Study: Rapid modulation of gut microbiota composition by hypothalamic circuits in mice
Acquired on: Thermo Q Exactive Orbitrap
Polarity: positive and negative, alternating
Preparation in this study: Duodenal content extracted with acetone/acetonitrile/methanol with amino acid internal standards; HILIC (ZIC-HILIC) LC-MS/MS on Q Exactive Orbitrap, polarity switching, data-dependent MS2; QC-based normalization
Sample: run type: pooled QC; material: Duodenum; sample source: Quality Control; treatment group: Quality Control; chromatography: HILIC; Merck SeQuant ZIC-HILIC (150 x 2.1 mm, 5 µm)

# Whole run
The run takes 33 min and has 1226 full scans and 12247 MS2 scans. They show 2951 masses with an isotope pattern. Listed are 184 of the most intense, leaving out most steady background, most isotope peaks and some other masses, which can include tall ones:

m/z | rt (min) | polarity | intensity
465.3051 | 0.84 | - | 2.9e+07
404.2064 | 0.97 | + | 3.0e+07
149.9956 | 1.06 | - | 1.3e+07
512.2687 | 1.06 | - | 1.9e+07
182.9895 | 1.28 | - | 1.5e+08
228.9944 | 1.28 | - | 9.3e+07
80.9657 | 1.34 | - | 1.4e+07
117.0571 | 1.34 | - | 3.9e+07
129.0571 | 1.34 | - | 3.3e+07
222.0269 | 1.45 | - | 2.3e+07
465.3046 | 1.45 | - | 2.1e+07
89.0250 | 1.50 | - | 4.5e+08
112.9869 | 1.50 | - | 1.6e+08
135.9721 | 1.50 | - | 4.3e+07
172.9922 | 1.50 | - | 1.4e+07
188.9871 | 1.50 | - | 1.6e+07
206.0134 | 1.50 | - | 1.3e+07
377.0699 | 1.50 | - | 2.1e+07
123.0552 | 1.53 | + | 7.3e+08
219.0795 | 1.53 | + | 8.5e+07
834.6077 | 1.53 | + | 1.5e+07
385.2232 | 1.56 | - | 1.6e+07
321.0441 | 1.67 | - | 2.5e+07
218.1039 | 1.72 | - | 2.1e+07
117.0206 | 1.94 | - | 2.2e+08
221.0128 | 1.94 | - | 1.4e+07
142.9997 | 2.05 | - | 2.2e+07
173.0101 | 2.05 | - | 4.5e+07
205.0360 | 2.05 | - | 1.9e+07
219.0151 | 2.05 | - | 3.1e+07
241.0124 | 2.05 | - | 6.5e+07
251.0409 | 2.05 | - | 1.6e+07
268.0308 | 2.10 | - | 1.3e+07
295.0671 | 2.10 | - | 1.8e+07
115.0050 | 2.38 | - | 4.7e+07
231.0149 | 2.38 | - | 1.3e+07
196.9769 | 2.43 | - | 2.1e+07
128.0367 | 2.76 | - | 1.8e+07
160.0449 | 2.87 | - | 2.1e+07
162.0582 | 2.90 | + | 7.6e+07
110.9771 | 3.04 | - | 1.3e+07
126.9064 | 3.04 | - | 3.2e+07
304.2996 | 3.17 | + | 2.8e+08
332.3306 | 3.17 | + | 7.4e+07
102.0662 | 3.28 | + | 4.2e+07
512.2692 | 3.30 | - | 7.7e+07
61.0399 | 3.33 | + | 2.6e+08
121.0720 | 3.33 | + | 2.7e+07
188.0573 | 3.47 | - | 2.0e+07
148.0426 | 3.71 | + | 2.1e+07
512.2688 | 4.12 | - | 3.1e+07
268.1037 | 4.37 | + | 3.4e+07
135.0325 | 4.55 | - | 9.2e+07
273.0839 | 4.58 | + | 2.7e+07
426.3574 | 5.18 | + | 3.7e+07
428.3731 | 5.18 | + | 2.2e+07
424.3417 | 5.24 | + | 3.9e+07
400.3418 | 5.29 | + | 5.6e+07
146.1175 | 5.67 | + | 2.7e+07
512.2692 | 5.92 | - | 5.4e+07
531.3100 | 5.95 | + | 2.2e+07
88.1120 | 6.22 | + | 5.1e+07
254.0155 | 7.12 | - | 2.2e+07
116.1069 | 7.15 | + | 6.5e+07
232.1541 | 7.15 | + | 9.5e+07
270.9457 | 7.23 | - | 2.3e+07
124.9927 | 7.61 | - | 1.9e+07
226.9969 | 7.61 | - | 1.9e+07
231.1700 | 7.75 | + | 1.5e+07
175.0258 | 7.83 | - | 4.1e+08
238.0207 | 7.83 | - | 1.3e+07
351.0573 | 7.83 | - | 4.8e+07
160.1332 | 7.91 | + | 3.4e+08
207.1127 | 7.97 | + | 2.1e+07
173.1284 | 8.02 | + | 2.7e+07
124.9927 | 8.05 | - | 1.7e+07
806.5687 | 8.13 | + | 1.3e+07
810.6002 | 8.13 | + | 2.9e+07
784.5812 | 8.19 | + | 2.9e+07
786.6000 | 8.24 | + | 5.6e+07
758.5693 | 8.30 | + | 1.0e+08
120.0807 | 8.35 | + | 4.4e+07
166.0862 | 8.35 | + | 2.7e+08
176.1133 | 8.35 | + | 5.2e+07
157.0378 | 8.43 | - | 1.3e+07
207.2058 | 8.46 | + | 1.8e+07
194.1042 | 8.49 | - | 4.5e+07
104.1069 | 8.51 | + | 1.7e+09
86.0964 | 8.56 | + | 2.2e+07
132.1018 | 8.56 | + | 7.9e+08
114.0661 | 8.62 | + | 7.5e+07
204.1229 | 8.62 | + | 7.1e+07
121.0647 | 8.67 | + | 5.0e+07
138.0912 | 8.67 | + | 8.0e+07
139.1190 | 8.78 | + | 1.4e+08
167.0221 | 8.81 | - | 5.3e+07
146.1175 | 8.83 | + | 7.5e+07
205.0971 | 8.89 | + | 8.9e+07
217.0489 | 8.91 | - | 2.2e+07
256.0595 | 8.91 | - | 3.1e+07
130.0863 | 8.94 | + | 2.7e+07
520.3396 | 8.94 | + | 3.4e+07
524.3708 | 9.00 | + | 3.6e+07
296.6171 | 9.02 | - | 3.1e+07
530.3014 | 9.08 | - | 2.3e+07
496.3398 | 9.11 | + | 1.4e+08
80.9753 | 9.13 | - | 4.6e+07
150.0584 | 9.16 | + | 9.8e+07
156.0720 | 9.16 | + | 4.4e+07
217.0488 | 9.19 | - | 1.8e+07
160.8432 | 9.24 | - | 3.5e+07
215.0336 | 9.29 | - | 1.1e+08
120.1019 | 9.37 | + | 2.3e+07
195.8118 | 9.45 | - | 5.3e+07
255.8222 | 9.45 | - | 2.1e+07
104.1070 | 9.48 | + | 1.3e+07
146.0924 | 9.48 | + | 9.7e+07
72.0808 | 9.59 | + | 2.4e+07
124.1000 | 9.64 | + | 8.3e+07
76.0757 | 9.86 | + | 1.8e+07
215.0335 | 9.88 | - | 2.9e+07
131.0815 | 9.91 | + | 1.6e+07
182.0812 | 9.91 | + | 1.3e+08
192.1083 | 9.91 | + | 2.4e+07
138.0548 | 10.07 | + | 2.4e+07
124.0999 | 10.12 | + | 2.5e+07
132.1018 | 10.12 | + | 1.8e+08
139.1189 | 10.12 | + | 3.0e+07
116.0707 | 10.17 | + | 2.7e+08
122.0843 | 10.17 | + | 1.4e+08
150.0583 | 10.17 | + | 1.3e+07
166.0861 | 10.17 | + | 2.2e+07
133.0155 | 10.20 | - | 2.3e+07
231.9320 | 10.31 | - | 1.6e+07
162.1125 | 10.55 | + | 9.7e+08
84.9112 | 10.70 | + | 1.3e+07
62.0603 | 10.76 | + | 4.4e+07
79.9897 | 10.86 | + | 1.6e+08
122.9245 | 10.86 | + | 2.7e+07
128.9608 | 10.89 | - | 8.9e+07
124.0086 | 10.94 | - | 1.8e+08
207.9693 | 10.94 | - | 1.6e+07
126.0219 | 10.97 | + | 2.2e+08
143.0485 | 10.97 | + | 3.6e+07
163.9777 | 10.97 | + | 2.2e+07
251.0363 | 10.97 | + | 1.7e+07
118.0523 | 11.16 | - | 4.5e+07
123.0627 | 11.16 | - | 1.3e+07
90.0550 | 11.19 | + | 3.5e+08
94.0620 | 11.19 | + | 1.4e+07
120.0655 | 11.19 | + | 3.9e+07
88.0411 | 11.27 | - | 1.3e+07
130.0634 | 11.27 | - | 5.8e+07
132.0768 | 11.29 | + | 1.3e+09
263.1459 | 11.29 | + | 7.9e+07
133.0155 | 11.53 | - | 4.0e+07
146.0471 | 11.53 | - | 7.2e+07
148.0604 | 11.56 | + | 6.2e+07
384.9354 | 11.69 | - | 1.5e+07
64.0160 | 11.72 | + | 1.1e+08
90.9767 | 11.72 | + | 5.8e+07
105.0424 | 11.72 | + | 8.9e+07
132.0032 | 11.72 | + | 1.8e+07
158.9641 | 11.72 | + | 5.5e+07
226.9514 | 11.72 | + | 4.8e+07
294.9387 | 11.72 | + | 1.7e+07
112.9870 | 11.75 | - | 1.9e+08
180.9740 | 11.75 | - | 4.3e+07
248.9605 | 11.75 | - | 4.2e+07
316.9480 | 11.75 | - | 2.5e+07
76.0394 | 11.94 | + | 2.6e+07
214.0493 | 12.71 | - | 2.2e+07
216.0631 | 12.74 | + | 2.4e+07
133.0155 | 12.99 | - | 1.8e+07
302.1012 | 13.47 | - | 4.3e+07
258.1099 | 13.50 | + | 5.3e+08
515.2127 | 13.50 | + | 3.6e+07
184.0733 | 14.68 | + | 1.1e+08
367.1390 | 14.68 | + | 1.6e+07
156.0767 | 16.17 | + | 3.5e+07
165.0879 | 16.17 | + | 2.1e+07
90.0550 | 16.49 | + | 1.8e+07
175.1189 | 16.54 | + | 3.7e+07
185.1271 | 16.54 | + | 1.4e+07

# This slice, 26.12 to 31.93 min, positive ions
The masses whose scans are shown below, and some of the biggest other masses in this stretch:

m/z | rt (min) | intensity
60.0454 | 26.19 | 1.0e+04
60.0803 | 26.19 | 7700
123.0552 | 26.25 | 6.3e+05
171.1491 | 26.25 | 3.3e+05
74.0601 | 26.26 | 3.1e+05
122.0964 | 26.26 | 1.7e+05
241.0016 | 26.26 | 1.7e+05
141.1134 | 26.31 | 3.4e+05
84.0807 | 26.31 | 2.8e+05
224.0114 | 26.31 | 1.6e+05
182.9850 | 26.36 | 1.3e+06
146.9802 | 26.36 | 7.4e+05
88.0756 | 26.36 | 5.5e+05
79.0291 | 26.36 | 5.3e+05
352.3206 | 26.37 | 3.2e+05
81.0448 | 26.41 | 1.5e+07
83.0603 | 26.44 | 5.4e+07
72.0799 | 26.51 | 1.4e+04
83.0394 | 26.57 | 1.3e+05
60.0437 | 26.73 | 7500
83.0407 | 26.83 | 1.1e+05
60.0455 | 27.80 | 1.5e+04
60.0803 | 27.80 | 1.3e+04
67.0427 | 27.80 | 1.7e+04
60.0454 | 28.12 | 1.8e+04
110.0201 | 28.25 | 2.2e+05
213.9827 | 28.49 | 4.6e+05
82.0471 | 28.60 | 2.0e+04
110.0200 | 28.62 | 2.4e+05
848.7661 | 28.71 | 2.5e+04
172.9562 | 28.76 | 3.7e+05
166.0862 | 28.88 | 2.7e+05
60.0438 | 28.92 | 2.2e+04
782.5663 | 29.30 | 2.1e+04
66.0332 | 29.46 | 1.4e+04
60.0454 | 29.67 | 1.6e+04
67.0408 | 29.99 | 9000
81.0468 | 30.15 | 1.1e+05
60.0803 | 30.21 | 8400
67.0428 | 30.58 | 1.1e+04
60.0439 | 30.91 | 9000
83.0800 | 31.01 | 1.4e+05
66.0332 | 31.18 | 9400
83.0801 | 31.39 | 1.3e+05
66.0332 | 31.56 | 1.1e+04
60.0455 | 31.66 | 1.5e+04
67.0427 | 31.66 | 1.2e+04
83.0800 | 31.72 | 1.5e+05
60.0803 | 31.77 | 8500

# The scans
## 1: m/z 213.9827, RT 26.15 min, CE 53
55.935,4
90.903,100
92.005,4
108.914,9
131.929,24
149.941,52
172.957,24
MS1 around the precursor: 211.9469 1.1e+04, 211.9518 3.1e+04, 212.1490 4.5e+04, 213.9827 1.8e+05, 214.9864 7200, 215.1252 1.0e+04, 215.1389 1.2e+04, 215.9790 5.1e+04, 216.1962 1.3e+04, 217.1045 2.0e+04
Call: Likely inorganic or metal-containing ion. Confidence 0.80.

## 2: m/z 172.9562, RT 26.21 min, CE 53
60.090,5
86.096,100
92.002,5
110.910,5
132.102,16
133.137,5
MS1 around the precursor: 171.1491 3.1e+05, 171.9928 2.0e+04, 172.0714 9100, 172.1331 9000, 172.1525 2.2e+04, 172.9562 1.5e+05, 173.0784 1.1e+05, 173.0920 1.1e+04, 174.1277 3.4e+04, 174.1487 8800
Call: No confident formula. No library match.

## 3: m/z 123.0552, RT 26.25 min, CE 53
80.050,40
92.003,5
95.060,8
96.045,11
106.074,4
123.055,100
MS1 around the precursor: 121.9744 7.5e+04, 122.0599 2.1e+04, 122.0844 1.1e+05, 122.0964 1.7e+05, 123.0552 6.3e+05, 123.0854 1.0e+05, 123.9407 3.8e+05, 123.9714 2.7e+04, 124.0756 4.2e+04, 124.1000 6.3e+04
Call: [M+H]+ of C6H6N2O, probably Nicotinamide, NC(=O)c1cccnc1. Confidence 0.89. Class: Pyridines and derivatives.
Peak assignments: m/z 123.055 C6H7N2O+ precursor | m/z 96.045 C5H6NO+ (HCN lost) | m/z 95.060 C5H7N2+ (CO lost) | m/z 80.050 C5H6N+ (HNCO lost)
Possible structures for C6H6N2O [M+H]+ (probability): Nicotinamide, NC(=O)c1cccnc1 89% | Isonicotinamide, NC(=O)c1ccncc1 4% | none of these 7%

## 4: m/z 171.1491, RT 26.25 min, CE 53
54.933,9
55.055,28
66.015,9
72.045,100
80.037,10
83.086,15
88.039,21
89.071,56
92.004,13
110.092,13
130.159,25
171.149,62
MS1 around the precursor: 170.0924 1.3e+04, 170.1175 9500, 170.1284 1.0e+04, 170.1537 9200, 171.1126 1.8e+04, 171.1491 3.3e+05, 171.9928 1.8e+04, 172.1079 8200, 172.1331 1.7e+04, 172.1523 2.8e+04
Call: [M+H]+ of C9H18N2O; best candidate, uncertain: 3-Cyclohexyl-1,1-dimethylurea, CN(C)C(=O)NC1CCCCC1. Confidence 0.57.
Peak assignments: m/z 171.149 C9H19N2O+ precursor | m/z 89.071 C3H9N2O+ (C6H10 lost) | m/z 83.086 C6H11+ (C3H8N2O lost) | m/z 72.045 C3H6NO+ (C6H13N lost) | m/z 55.055 C4H7+ (C5H12N2O lost)
Possible structures for C9H18N2O [M+H]+ (probability): 3-Cyclohexyl-1,1-dimethylurea, CN(C)C(=O)NC1CCCCC1 57% | N,N,4,4,6-pentamethyl-5,6-dihydro-1,3-oxazin-2-amine, CC1CC(C)(C)N=C(N(C)C)O1 10% | none of these 33%

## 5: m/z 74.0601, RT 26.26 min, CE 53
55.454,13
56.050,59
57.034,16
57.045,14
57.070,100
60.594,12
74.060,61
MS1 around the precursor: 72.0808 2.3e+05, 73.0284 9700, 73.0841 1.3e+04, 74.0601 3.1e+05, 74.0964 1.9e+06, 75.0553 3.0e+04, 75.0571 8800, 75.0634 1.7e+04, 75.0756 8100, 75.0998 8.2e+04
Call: Ion C3H8NO+, likely [M+H]+ of C3H7NO; structure open. The spectrum may be mixed.

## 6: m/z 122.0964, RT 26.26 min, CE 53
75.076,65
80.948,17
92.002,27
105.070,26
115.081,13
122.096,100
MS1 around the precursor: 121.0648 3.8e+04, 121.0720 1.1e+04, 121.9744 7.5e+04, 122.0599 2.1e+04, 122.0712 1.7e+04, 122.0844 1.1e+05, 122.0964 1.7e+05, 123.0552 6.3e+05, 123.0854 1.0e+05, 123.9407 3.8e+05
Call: The ion is C8H12N+. The spectrum may be mixed.

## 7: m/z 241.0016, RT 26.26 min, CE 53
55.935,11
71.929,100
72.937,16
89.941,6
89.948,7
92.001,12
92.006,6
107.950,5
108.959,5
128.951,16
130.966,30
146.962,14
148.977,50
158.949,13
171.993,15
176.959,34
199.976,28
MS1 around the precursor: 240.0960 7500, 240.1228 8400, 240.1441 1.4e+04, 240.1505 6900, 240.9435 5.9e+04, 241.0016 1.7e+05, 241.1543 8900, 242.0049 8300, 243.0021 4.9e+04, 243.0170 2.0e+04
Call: Likely inorganic or metal-containing ion. Confidence 0.80.

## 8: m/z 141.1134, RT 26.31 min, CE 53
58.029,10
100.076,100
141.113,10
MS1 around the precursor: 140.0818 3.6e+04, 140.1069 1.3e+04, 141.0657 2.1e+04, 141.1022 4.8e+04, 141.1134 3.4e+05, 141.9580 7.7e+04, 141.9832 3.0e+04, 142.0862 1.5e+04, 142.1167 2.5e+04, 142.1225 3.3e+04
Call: Ion formula probably C6H13N4+.

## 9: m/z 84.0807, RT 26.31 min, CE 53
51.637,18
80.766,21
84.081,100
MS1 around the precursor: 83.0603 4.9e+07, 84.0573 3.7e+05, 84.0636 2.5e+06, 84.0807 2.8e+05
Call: The ion is C5H10N+. A better scan would help confirm this. The spectrum may be mixed.

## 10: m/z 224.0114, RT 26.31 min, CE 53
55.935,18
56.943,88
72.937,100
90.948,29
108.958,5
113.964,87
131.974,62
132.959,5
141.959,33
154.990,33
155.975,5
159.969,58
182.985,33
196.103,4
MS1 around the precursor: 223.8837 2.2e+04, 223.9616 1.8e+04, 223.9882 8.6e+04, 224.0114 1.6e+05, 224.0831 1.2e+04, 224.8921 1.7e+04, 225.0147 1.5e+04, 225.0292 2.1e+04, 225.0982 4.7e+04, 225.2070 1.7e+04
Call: Likely inorganic or metal-containing ion. Confidence 0.80.

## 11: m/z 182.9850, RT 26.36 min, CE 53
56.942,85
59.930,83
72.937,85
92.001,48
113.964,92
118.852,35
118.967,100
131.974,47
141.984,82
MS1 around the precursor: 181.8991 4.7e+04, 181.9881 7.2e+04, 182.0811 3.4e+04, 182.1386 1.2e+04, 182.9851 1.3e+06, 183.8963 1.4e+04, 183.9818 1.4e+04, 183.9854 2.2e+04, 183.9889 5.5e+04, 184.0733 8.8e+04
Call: Likely inorganic or metal-containing ion. Confidence 0.80.

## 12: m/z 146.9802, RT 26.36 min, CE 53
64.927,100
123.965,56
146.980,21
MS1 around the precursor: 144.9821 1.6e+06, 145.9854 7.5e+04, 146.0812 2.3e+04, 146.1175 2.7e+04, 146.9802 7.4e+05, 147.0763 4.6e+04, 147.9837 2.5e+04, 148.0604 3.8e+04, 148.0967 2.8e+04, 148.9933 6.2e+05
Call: Likely inorganic or metal-containing ion. Confidence 0.80.

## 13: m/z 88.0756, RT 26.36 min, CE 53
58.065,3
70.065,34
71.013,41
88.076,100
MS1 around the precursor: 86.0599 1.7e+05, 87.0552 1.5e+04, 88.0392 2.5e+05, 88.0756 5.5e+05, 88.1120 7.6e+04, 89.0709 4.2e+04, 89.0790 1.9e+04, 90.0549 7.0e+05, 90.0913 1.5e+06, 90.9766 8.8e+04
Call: Ion C4H10NO+, likely [M+H]+ of C4H9NO; structure open.

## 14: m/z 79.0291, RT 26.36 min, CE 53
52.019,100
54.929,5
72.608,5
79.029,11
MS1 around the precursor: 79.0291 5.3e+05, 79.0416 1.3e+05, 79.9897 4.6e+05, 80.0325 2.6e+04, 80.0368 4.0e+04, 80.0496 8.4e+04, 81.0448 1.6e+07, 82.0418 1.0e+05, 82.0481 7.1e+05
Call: Ion C4H3N2+, likely [M+H]+ of C4H2N2; structure open. A better scan would help confirm this. Confidence 0.78.
Peak assignments: m/z 79.029 C4H3N2+ precursor | m/z 52.019 C3H2N+ (HCN lost)

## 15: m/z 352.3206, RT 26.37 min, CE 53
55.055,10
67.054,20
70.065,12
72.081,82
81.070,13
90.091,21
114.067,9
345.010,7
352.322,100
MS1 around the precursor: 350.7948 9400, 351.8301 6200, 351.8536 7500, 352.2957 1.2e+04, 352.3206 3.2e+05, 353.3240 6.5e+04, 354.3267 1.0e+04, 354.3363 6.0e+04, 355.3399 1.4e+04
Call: [M+H]+ of C22H41NO2; a weak lead is 2-(dimethylamino)ethyl (9Z,12Z)-octadeca-9,12-dienoate, CCCCCC=CCC=CCCCCCCCC(=O)OCCN(C)C or something close to it. Confidence 0.55. Class: Fatty Acyls.
Peak assignments: m/z 352.322 C22H42NO2+ precursor | m/z 90.091 C4H12NO+ | m/z 81.070 C6H9+ | m/z 72.081 C4H10N+ | m/z 70.065 C4H8N+ | m/z 67.054 C5H7+ | m/z 55.055 C4H7+

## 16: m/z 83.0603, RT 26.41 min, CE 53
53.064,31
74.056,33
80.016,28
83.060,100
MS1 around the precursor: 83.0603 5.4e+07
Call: Ion formula probably C4H7N2+.

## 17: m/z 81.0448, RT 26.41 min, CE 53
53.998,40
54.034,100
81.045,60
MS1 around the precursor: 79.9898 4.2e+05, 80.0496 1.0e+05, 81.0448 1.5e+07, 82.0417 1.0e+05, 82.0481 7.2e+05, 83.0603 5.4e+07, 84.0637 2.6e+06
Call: Ion C4H5N2+, likely [M+H]+ of C4H4N2; structure open. Confidence 0.88.
Peak assignments: m/z 81.045 C4H5N2+ precursor | m/z 54.034 C3H4N+ (HCN lost)
Possible structures for C4H4N2 [M+H]+ (probability): Pyrimidine, c1cncnc1 29% | Pyridazine, c1ccnnc1 7% | Pyrazine, c1cnccn1 7% | none of these 57%

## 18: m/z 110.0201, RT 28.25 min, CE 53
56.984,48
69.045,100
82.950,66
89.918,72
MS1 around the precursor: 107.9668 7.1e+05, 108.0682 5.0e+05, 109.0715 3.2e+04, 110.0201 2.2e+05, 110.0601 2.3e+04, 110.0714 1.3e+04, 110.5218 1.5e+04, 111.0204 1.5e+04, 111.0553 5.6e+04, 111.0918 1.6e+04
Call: Likely inorganic or metal-containing ion. Confidence 0.65.

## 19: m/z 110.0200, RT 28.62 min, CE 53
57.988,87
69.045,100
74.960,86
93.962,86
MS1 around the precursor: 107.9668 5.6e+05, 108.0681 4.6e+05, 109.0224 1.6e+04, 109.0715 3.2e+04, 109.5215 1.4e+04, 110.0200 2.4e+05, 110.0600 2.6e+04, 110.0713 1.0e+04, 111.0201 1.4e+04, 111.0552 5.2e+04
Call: Likely inorganic or metal-containing ion. Confidence 0.65.

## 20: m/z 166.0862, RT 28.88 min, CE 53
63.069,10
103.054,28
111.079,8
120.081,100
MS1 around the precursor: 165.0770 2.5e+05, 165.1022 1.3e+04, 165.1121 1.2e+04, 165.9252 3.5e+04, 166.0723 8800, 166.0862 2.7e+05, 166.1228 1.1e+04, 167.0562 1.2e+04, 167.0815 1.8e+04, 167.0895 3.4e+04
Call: Ion C9H12NO2+, likely [M+H]+ of C9H11NO2; structure open. Confidence 0.93.
Peak assignments: m/z 120.081 C8H10N+ (CH2O2 lost) | m/z 103.054 C8H7+ (CH5NO2 lost)
Possible structures for C9H11NO2 [M+H]+ (probability): Phenylalanine, NC(Cc1ccccc1)C(=O)O 34% | Atrolactamide, CC(O)(C(N)=O)c1ccccc1 6% | none of these 60%

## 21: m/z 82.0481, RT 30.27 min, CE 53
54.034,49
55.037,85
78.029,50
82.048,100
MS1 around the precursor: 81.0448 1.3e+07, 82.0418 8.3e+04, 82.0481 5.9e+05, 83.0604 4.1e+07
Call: The ion is C4H5N2+. The selected precursor is its M+1 isotope peak.

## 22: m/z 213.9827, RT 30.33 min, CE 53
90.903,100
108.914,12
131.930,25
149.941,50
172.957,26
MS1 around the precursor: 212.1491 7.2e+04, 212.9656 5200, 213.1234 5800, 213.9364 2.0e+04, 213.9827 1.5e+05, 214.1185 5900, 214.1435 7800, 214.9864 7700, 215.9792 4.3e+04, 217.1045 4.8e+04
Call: Likely inorganic or metal-containing ion. Confidence 0.80.

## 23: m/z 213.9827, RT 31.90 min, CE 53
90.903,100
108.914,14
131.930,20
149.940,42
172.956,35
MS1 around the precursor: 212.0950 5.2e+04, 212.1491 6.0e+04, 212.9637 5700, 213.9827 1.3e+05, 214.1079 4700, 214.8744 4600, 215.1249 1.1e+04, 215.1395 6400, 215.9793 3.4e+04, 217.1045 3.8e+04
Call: Likely inorganic or metal-containing ion. Confidence 0.80.

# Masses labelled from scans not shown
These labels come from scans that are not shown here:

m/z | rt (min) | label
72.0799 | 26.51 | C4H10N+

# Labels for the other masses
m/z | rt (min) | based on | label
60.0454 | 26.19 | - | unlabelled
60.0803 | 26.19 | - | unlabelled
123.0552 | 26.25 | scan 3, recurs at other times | likely Nicotinamide, C6H6N2O [M+H]+ (perhaps background, or a peak's tail)
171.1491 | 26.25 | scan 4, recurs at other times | tentatively 3-Cyclohexyl-1,1-dimethylurea, C9H18N2O [M+H]+ (perhaps background, or a peak's tail)
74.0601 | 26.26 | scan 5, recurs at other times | probably C3H7NO [M+H]+ (the spectrum may be mixed) (perhaps background, or a peak's tail)
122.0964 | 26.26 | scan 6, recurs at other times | probably C8H12N+ (the spectrum may be mixed) (perhaps background, or a peak's tail)
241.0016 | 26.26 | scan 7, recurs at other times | probably an inorganic or metal-containing ion (perhaps background, or a peak's tail)
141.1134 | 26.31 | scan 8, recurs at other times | tentatively C6H13N4+ (perhaps background, or a peak's tail)
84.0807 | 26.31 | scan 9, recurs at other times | probably C5H10N+ (the spectrum may be mixed) (perhaps background, or a peak's tail)
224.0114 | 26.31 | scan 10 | probably an inorganic or metal-containing ion
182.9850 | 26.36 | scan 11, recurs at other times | probably an inorganic or metal-containing ion (perhaps background, or a peak's tail)
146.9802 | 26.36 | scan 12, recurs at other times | probably an inorganic or metal-containing ion (perhaps background, or a peak's tail)
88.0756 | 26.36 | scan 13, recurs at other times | probably C4H9NO [M+H]+ (perhaps background, or a peak's tail)
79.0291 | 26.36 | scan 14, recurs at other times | probably C4H2N2 [M+H]+ (perhaps background, or a peak's tail)
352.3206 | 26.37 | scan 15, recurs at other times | tentatively 2-(dimethylamino)ethyl (9Z,12Z)-octadeca-9,12-dienoate or an isomer, C22H41NO2 [M+H]+ (perhaps background, or a peak's tail)
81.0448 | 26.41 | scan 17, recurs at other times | probably C4H4N2 [M+H]+ (perhaps background, or a peak's tail)
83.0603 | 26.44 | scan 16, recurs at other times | tentatively C4H7N2+ (perhaps background, or a peak's tail)
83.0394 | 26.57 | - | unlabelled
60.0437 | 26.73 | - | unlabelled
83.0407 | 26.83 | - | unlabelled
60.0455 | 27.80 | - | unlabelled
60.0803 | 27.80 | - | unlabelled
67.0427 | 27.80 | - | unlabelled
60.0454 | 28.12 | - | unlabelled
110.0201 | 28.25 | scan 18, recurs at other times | probably an inorganic or metal-containing ion (perhaps background, or a peak's tail)
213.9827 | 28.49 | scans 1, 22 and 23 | probably an inorganic or metal-containing ion
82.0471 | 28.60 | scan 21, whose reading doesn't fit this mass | unlabelled
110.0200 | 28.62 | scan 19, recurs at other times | probably an inorganic or metal-containing ion (perhaps background, or a peak's tail)
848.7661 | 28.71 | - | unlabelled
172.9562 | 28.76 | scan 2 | unlabelled
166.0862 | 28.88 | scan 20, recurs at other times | probably C9H11NO2 [M+H]+ (perhaps background, or a peak's tail)
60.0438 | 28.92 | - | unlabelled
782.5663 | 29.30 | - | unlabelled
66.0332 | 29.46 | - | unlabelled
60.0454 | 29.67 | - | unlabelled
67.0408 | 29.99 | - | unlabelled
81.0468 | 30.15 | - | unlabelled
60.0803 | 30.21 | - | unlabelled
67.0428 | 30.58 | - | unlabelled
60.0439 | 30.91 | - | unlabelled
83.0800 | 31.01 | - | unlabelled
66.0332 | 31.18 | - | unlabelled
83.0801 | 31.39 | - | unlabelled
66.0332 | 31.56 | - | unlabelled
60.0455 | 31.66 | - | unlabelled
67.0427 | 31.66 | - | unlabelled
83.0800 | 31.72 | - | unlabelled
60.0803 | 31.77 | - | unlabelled